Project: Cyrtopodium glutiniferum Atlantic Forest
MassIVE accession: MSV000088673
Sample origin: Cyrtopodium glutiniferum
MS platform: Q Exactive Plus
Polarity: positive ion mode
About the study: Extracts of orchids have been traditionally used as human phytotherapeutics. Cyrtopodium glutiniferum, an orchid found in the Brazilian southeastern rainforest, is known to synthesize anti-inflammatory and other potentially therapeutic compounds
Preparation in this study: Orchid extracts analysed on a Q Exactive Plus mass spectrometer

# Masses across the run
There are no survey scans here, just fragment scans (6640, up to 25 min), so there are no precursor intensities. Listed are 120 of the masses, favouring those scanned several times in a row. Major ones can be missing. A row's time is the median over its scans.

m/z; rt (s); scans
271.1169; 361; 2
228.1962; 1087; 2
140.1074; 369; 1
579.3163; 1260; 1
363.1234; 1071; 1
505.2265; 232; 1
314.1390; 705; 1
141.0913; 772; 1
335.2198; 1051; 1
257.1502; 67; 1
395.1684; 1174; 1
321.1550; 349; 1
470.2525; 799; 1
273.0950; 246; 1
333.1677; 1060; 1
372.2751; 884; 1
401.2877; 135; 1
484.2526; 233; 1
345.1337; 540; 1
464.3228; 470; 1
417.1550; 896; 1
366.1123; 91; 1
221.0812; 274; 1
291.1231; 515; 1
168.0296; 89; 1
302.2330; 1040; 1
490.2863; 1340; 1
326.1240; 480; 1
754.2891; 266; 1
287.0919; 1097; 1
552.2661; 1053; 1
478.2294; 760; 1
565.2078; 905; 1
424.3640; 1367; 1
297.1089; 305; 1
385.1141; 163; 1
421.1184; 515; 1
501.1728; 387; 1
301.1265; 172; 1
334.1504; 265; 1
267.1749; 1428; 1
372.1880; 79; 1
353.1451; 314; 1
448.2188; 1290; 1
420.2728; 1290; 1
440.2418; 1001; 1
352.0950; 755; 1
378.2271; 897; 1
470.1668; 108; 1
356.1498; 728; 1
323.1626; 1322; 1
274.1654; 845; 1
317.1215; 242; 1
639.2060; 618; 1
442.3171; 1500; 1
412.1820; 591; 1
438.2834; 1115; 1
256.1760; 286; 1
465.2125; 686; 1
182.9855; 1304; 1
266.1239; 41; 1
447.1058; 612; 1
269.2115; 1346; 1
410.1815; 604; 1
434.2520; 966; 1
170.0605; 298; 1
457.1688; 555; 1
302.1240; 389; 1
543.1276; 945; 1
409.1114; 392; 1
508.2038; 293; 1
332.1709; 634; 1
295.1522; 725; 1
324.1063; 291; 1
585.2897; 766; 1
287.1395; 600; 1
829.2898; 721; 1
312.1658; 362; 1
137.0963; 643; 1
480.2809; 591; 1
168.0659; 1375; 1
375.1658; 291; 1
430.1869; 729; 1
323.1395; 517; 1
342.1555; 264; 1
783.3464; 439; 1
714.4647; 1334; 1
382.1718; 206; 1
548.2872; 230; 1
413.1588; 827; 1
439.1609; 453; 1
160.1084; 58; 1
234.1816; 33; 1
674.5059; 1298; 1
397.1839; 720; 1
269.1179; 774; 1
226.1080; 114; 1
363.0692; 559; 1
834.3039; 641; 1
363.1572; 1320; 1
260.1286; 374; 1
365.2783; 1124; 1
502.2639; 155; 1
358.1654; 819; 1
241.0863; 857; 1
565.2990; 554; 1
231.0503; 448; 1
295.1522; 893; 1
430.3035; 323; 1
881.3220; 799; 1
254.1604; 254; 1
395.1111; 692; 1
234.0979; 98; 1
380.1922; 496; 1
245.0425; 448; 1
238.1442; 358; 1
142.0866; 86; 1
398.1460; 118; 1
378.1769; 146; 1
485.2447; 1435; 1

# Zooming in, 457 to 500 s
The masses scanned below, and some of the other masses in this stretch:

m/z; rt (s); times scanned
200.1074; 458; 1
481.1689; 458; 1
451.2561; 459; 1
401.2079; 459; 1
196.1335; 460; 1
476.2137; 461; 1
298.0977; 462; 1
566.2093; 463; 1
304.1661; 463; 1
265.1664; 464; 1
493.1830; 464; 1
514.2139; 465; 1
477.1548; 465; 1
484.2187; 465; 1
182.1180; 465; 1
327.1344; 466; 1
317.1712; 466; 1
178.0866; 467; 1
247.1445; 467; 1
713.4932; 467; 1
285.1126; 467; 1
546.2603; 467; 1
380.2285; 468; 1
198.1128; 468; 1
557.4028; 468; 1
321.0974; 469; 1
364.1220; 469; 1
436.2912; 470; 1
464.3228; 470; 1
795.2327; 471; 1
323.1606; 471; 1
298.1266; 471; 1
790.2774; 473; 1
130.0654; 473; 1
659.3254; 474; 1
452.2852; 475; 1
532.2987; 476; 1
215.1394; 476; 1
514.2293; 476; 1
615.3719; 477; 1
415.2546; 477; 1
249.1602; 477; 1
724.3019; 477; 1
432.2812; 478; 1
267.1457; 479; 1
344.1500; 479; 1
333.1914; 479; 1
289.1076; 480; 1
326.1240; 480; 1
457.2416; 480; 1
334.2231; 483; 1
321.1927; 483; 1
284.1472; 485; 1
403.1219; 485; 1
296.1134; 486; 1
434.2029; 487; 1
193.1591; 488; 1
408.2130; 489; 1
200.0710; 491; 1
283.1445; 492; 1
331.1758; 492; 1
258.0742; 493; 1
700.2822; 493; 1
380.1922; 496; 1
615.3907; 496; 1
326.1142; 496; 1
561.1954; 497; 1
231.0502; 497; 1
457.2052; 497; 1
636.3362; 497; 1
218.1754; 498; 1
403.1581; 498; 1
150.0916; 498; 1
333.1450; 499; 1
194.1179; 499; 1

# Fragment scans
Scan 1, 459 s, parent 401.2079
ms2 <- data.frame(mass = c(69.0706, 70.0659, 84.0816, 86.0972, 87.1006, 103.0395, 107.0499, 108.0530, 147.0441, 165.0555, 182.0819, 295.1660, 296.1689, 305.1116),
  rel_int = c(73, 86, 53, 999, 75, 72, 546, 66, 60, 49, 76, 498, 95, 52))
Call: Ion C22H29N2O5+, likely [M+H]+ of C22H28N2O5; structure open. Estimated probability 0.93. Likely class: Carboxylic acids and derivatives.
Peak formulas, by exact mass:
69.0706: C5H9+
70.0659: C4H8N+
84.0816: C5H10N+
86.0972: C5H12N+
103.0395: C4H7O3+
107.0499: C7H7O+
147.0441: C9H7O2+
165.0555: C9H9O3+
182.0819: C9H12NO3+
295.1660: C15H23N2O4+

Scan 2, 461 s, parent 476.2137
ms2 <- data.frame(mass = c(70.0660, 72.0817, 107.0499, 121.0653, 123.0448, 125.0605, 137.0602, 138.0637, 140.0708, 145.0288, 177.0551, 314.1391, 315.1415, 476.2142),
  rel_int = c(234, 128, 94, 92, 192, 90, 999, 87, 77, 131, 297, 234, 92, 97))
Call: Ion formula probably C21H34NO11+. Estimated probability 0.83.
Peak formulas, by exact mass:
107.0499: C7H7O+
121.0653: C8H9O+
123.0448: C7H7O2+
125.0605: C7H9O2+
137.0602: C8H9O2+
145.0288: C9H5O2+
177.0551: C10H9O3+
476.2142: C21H34NO11+ (precursor)

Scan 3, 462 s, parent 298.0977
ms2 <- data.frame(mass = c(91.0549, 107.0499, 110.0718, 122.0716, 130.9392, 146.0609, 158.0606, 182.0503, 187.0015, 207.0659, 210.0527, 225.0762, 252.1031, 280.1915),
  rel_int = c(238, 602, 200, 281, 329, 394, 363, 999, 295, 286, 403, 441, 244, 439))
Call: Small ions: 158.0606 C10H8NO+, 122.0716 C6H8N3+, 110.0718 C5H8N3+, 107.0499 C7H7O+, 91.0549 C7H7+. Commonly read as 110.0718 (histidine immonium), 91.0549 (benzyl or tropylium), though other structures fit.

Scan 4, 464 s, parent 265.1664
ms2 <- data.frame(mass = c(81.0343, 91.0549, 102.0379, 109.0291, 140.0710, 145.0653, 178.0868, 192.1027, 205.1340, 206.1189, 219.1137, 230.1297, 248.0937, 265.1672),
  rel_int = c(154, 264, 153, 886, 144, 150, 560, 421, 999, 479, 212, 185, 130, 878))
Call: Level 4: C13H20N4O2 | [M+H]+.
Peak formulas, by exact mass:
81.0343: C5H5O+
91.0549: C7H7+
109.0291: C6H5O2+
140.0710: C7H10NO2+
145.0653: C10H9O+
178.0868: C10H12NO2+
192.1027: C11H14NO2+
205.1340: C12H17N2O+
206.1189: C12H16NO2+
219.1137: C12H15N2O2+
230.1297: C13H16N3O+
265.1672: C13H21N4O2+ (precursor)

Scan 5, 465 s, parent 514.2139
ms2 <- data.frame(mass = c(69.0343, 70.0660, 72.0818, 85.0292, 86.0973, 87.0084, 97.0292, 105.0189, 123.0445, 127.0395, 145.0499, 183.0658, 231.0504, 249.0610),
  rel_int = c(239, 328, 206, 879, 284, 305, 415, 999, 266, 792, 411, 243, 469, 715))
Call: The ion is C20H36NO14+. Estimated probability 1.00.
Peak formulas, by exact mass:
69.0343: C4H5O+
85.0292: C4H5O2+
87.0084: C3H3O3+
97.0292: C5H5O2+
105.0189: C3H5O4+
123.0445: C7H7O2+
127.0395: C6H7O3+
145.0499: C6H9O4+
183.0658: C9H11O4+
231.0504: C9H11O7+
249.0610: C9H13O8+

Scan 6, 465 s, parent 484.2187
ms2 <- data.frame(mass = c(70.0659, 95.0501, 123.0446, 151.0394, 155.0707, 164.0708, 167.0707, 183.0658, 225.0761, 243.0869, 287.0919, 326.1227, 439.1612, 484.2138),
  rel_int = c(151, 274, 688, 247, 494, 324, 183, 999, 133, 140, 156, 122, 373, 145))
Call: The ion is C23H34NO10+. Estimated probability 0.94.
Peak formulas, by exact mass:
95.0501: C6H7O+
123.0446: C7H7O2+
151.0394: C8H7O3+
155.0707: C8H11O3+
164.0708: C9H10NO2+
167.0707: C9H11O3+
183.0658: C9H11O4+
225.0761: C11H13O5+
243.0869: C11H15O6+
439.1612: C21H27O10+

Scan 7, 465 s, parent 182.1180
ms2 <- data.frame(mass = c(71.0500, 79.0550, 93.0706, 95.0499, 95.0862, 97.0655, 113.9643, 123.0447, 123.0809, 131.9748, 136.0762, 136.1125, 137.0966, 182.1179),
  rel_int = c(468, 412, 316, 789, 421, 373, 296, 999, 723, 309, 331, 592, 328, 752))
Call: The ion is C10H16NO2+. Estimated probability 1.00.
Peak formulas, by exact mass:
71.0500: C4H7O+
79.0550: C6H7+
93.0706: C7H9+
95.0499: C6H7O+
95.0862: C7H11+
97.0655: C6H9O+
123.0447: C7H7O2+
123.0809: C8H11O+
136.0762: C8H10NO+
136.1125: C9H14N+
137.0966: C9H13O+
182.1179: C10H16NO2+ (precursor)

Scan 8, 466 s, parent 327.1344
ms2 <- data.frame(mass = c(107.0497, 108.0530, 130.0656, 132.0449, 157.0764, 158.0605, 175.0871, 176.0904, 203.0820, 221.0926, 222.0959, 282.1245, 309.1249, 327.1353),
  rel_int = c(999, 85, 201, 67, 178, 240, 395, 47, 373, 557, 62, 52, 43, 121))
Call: Ion C18H19N2O4+, likely [M+H]+ of C18H18N2O4; structure open. Estimated probability 0.97.
Peak formulas, by exact mass:
107.0497: C7H7O+
130.0656: C9H8N+
132.0449: C8H6NO+
157.0764: C10H9N2+
158.0605: C10H8NO+
175.0871: C10H11N2O+
203.0820: C11H11N2O2+
221.0926: C11H13N2O3+
309.1249: C18H17N2O3+
327.1353: C18H19N2O4+ (precursor)

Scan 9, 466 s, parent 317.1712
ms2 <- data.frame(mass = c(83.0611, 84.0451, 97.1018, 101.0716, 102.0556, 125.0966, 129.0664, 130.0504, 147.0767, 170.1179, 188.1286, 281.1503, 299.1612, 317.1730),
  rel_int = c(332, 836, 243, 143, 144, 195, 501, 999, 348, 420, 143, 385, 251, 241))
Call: Ion C14H25N2O6+, likely [M+H]+ of C14H24N2O6; structure open. Estimated probability 1.00. Likely class: Carboxylic acids and derivatives.
Ranked candidates for C14H24N2O6 [M+H]+:
NC(=O)CCC(NC(=O)CCCCCCCC(=O)O)C(=O)O (in silico) (0.20)
other (0.80)
Peak formulas, by exact mass:
83.0611: C4H7N2+
84.0451: C4H6NO+
97.1018: C7H13+
101.0716: C4H9N2O+
102.0556: C4H8NO2+
125.0966: C8H13O+
129.0664: C5H9N2O2+
130.0504: C5H8NO3+
147.0767: C5H11N2O3+
170.1179: C9H16NO2+
188.1286: C9H18NO3+
281.1503: C14H21N2O4+
299.1612: C14H23N2O5+
317.1730: C14H25N2O6+ (precursor)

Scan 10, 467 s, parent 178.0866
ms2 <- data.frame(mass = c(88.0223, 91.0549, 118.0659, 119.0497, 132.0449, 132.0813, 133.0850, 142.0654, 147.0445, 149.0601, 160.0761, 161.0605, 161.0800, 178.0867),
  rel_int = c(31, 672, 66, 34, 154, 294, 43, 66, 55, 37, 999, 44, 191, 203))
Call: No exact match. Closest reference: N-Methylanthranilic Acid, CNc1ccccc1C(=O)O ([M+H]+ 152.0706), shifted by +26.0157 (+C2H2). So [M+H]+ of C10H11NO2. Probably C2H2 more (two carbons and a double bond); the site is not known. The scaffold is a hypothesis.
Peak formulas, by exact mass:
91.0549: C7H7+
132.0449: C8H6NO+
132.0813: C9H10N+
142.0654: C10H8N+
160.0761: C10H10NO+
178.0867: C10H12NO2+ (precursor)

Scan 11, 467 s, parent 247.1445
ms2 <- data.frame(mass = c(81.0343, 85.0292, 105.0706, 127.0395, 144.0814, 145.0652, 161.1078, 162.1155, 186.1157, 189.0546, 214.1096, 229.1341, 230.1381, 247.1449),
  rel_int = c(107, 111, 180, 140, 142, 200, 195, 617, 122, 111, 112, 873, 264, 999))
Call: The ion is C14H19N2O2+. Estimated probability 0.94.
Peak formulas, by exact mass:
81.0343: C5H5O+
85.0292: C4H5O2+
105.0706: C8H9+
144.0814: C10H10N+
145.0652: C10H9O+
161.1078: C10H13N2+
162.1155: C10H14N2+•
186.1157: C12H14N2+•
229.1341: C14H17N2O+
247.1449: C14H19N2O2+ (precursor)

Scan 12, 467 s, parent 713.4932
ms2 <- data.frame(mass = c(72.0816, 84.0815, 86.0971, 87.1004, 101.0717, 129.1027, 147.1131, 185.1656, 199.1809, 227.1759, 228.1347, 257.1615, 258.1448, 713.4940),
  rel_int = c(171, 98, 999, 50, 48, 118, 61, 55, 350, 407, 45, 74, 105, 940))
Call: The ion is C34H65N8O8+. Estimated probability 0.99. Likely class: Carboxylic acids and derivatives.
Peak formulas, by exact mass:
72.0816: C4H10N+
84.0815: C5H10N+
86.0971: C5H12N+
101.0717: C4H9N2O+
129.1027: C6H13N2O+
147.1131: C6H15N2O2+
185.1656: C10H21N2O+
199.1809: C11H23N2O+
227.1759: C12H23N2O2+
228.1347: C10H18N3O3+
257.1615: C11H21N4O3+
258.1448: C9H18N6O3+•
713.4940: C34H65N8O8+ (precursor)

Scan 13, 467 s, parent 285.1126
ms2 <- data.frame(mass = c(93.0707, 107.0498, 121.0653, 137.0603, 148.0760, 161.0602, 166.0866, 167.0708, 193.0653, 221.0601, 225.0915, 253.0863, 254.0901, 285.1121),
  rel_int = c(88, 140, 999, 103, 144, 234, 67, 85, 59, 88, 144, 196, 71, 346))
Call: Ion C17H17O4+, likely [M+H]+ of C17H16O4; structure open. Estimated probability 0.78.
Peak formulas, by exact mass:
93.0707: C7H9+
107.0498: C7H7O+
121.0653: C8H9O+
137.0603: C8H9O2+
161.0602: C10H9O2+
167.0708: C9H11O3+
193.0653: C14H9O+
221.0601: C15H9O2+
225.0915: C15H13O2+
253.0863: C16H13O3+
285.1121: C17H17O4+ (precursor)

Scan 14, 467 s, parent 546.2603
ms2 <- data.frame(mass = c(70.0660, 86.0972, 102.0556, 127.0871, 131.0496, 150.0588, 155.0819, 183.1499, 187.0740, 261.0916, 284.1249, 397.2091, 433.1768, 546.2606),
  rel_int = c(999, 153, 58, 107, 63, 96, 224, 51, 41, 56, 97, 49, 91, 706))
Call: Ion C23H40N5O8S+, likely [M+H]+ of C23H39N5O8S; structure open. Estimated probability 0.99. Likely class: Polypeptides.
Peak formulas, by exact mass:
70.0660: C4H8N+
86.0972: C5H12N+
102.0556: C4H8NO2+
127.0871: C6H11N2O+
131.0496: C9H7O+
150.0588: C5H12NO2S+
155.0819: C7H11N2O2+
183.1499: C10H19N2O+
284.1249: C12H18N3O5+
397.2091: C18H29N4O6+
433.1768: C17H29N4O7S+
546.2606: C23H40N5O8S+ (precursor)

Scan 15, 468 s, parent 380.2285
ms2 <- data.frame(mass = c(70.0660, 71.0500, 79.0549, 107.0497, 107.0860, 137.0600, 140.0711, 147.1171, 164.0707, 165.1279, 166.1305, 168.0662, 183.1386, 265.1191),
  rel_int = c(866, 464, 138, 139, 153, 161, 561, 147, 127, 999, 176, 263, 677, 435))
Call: The ion is C17H34NO8+. Estimated probability 0.97.
Peak formulas, by exact mass:
71.0500: C4H7O+
79.0549: C6H7+
107.0497: C7H7O+
107.0860: C8H11+
137.0600: C8H9O2+
147.1171: C11H15+
164.0707: C9H10NO2+
165.1279: C11H17O+
168.0662: C8H10NO3+
183.1386: C11H19O2+

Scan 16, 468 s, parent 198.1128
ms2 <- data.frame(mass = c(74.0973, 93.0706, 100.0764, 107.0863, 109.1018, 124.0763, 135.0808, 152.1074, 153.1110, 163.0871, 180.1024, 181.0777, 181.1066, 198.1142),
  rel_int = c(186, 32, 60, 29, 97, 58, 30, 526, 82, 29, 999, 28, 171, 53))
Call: Ion C10H16NO3+, likely [M+H]+ of C10H15NO3; structure open. Estimated probability 0.91.
Peak formulas, by exact mass:
74.0973: C4H12N+
100.0764: C5H10NO+
109.1018: C8H13+
124.0763: C7H10NO+
152.1074: C9H14NO+
180.1024: C10H14NO2+
198.1142: C10H16NO3+ (precursor)

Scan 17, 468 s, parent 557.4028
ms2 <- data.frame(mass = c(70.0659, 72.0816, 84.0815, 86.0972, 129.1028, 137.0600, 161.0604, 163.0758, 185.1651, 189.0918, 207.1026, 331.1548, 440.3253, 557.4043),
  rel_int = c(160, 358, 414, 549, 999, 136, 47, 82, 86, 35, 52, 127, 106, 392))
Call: Ion C27H53N6O6+, likely [M+H]+ of C27H52N6O6; structure open. Estimated probability 0.98.
Peak formulas, by exact mass:
70.0659: C4H8N+
72.0816: C4H10N+
84.0815: C5H10N+
86.0972: C5H12N+
129.1028: C6H13N2O+
137.0600: C8H9O2+
161.0604: C10H9O2+
163.0758: C10H11O2+
185.1651: C10H21N2O+
207.1026: C12H15O3+
440.3253: C22H42N5O4+
557.4043: C27H53N6O6+ (precursor)

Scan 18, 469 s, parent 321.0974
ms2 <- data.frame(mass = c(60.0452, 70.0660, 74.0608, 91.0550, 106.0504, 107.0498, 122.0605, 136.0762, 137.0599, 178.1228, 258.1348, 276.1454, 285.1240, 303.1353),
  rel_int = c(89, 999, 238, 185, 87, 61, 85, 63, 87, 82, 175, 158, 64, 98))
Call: Small ions: 136.0762 C8H10NO+, 122.0605 C7H8NO+, 107.0498 C7H7O+, 106.0504 C3H8NO3+, 91.0550 C7H7+, 74.0608 C3H8NO+. Commonly read as 91.0550 (benzyl or tropylium), though other structures fit.

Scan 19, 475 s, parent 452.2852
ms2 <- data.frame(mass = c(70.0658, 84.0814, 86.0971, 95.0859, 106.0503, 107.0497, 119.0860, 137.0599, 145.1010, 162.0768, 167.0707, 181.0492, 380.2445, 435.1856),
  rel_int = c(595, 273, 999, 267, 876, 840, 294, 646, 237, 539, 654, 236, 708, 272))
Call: Small ions: 162.0768 C6H12NO4+, 119.0860 C9H11+, 107.0497 C7H7O+, 106.0503 C3H8NO3+, 95.0859 C7H11+, 86.0971 C5H12N+, 84.0814 C5H10N+, 70.0658 C4H8N+. Commonly read as 86.0971 (leucine or isoleucine immonium), 84.0814 (lysine or pipecolate immonium), 70.0658 (proline immonium), though other structures fit. Formula candidates: C21H42NO9+, score 0.16.

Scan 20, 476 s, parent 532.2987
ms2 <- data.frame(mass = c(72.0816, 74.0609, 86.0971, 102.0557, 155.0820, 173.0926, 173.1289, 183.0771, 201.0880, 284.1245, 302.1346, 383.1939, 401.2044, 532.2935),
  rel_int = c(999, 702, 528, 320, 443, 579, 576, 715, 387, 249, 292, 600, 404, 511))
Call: Small ions: 173.1289 C8H17N2O2+, 173.0926 C7H13N2O3+, 155.0820 C7H11N2O2+, 102.0557 C4H8NO2+, 86.0971 C5H12N+, 74.0609 C3H8NO+, 72.0816 C4H10N+. Commonly read as 86.0971 (leucine or isoleucine immonium), though other structures fit. Formula candidates: C23H42N5O9+, score 0.27.

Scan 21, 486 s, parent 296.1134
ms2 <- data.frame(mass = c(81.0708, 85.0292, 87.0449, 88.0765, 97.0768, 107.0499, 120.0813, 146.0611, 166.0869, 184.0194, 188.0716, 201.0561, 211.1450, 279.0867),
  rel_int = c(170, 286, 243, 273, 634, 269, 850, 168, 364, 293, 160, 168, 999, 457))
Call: Ion formula probably C14H18NO6+. Estimated probability 0.84.
Peak formulas, by exact mass:
81.0708: C6H9+
85.0292: C4H5O2+
87.0449: C4H7O2+
88.0765: C4H10NO+
107.0499: C7H7O+
120.0813: C8H10N+
146.0611: C9H8NO+
166.0869: C9H12NO2+
188.0716: C11H10NO2+
201.0561: C12H9O3+

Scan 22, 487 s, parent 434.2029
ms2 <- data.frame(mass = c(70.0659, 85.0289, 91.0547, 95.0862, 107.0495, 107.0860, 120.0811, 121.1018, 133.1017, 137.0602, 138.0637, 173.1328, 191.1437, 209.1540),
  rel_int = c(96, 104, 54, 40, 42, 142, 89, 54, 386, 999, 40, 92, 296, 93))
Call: Ion C19H32NO10+, likely [M+NH4]+ of C19H28O10; structure open. Estimated probability 0.81.
Peak formulas, by exact mass:
85.0289: C4H5O2+
91.0547: C7H7+
107.0495: C7H7O+
107.0860: C8H11+
121.1018: C9H13+
133.1017: C10H13+
137.0602: C8H9O2+
173.1328: C13H17+
191.1437: C13H19O+
209.1540: C13H21O2+

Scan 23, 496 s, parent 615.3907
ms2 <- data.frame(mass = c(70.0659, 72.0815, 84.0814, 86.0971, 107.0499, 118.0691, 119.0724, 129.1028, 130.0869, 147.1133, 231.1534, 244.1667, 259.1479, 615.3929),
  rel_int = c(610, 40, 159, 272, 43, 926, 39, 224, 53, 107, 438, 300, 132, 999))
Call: Small ions: 147.1133 C6H15N2O2+, 130.0869 C6H12NO2+, 129.1028 C6H13N2O+, 86.0971 C5H12N+, 84.0814 C5H10N+, 70.0659 C4H8N+. Commonly read as 86.0971 (leucine or isoleucine immonium), 84.0814 (lysine or pipecolate immonium), 70.0659 (proline immonium), though other structures fit.

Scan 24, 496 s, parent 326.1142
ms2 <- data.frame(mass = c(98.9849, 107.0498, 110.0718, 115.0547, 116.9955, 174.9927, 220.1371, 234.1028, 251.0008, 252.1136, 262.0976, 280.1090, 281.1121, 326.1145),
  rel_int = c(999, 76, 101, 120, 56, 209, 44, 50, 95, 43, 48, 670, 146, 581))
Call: Losses from the precursor: CH2O2 to 280.1090. Small ions: 115.0547 C9H7+, 110.0718 C5H8N3+, 107.0498 C7H7O+.

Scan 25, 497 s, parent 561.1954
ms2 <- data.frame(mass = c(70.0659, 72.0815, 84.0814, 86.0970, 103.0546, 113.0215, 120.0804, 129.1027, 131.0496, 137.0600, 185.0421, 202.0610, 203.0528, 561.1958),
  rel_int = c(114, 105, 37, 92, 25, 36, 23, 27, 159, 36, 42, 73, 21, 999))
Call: Small ions: 129.1027 C6H13N2O+, 103.0546 C8H7+, 86.0970 C5H12N+, 84.0814 C5H10N+, 72.0815 C4H10N+, 70.0659 C4H8N+. Commonly read as 86.0970 (leucine or isoleucine immonium), 84.0814 (lysine or pipecolate immonium), 70.0659 (proline immonium), though other structures fit.

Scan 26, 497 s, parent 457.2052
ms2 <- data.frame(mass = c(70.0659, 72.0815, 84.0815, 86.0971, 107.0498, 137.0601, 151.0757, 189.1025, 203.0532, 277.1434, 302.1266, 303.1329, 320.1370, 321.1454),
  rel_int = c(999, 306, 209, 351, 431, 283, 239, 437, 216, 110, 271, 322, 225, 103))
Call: Losses from the precursor: C6H12O6 to 277.1434. Small ions: 107.0498 C7H7O+, 86.0971 C5H12N+, 84.0815 C5H10N+, 72.0815 C4H10N+, 70.0659 C4H8N+. Commonly read as 86.0971 (leucine or isoleucine immonium), 84.0815 (lysine or pipecolate immonium), 70.0659 (proline immonium), though other structures fit.

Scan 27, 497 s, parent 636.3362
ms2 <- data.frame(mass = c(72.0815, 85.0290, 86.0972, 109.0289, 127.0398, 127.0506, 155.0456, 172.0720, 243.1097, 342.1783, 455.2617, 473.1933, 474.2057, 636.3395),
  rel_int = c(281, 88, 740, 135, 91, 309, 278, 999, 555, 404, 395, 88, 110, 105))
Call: Ion formula probably C29H46N7O9+. Estimated probability 0.51.
Peak formulas, by exact mass:
72.0815: C4H10N+
85.0290: C4H5O2+
86.0972: C5H12N+
109.0289: C6H5O2+
127.0398: C6H7O3+
127.0506: C5H7N2O2+
155.0456: C6H7N2O3+
172.0720: C6H10N3O3+
243.1097: C9H15N4O4+
473.1933: C24H29N2O8+
474.2057: C27H28N3O5+
636.3395: C29H46N7O9+ (precursor)

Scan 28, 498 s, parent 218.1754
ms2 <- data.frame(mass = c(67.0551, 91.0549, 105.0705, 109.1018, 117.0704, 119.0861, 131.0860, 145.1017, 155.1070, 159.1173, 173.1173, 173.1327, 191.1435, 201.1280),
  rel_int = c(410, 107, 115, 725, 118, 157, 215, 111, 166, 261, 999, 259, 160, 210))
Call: The ion is C11H24NO3+. A better scan would help confirm this. Estimated probability 0.93.
Peak formulas, by exact mass:
67.0551: C5H7+
91.0549: C7H7+
105.0705: C8H9+
109.1018: C8H13+
117.0704: C9H9+
119.0861: C9H11+
155.1070: C9H15O2+
173.1173: C9H17O3+

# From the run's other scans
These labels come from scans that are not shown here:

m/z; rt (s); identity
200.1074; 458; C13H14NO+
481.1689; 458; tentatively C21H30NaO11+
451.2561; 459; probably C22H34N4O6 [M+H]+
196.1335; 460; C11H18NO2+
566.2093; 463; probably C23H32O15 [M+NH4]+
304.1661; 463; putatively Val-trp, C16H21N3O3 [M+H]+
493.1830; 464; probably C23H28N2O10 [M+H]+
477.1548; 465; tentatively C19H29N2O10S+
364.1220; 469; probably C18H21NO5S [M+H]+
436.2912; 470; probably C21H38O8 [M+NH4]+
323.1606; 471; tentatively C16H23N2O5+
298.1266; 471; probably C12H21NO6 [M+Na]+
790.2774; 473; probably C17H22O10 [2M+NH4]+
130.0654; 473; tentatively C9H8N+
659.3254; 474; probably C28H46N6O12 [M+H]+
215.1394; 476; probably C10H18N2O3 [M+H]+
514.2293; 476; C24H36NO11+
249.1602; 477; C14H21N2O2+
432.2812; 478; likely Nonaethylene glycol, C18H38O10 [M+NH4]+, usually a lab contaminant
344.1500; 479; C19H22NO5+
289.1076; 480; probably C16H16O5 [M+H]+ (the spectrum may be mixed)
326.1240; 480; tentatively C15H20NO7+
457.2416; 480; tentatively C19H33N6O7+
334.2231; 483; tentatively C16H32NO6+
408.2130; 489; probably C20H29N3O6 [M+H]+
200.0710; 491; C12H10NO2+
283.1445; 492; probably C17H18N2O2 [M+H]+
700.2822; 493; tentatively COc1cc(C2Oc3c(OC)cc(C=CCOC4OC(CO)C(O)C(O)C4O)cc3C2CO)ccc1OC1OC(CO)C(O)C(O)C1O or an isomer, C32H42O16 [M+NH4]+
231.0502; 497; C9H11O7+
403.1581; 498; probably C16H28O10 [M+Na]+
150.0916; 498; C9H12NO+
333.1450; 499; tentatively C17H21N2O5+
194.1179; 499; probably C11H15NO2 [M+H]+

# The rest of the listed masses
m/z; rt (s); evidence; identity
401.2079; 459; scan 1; probably C22H28N2O5 [M+H]+
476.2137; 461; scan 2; tentatively C21H34NO11+
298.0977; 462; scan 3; no label
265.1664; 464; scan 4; probably C13H20N4O2 [M+H]+
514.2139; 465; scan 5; C20H36NO14+
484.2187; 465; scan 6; C23H34NO10+
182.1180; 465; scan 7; C10H16NO2+
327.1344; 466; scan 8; probably C18H18N2O4 [M+H]+
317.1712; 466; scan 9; probably C14H24N2O6 [M+H]+
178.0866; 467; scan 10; probably C10H11NO2 [M+H]+
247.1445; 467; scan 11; C14H19N2O2+
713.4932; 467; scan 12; C34H65N8O8+
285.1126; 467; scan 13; probably C17H16O4 [M+H]+
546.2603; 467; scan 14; probably C23H39N5O8S [M+H]+
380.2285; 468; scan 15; C17H34NO8+
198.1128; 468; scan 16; probably C10H15NO3 [M+H]+
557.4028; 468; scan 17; probably C27H52N6O6 [M+H]+
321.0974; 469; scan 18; no label
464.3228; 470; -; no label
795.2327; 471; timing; probably [2M+Na]+ of the molecule that gives 790.2774 (C17H22O10)
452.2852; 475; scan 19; no label
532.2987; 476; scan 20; no label
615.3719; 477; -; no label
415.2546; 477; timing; probably [M+H]+ of the molecule that gives 432.2812 (likely Nonaethylene glycol), usually a lab contaminant
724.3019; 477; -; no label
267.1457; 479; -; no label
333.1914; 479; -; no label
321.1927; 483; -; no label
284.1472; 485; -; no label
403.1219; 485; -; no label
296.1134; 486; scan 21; tentatively C14H18NO6+
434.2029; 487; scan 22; probably C19H28O10 [M+NH4]+
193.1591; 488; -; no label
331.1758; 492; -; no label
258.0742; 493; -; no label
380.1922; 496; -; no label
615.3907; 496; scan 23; no label
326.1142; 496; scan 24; no label
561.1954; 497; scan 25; no label
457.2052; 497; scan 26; no label
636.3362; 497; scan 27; tentatively C29H46N7O9+
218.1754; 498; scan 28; probably C11H24NO3+

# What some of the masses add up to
- At 473 s, 2 masses probably come from one molecule, C17H22O10: 790.2774 [2M+NH4]+ and 795.2327 [2M+Na]+.
- At 478 s, 2 masses probably come from one molecule, likely Nonaethylene glycol (C18H38O10), usually a lab contaminant: 432.2812 [M+NH4]+ and 415.2546 [M+H]+.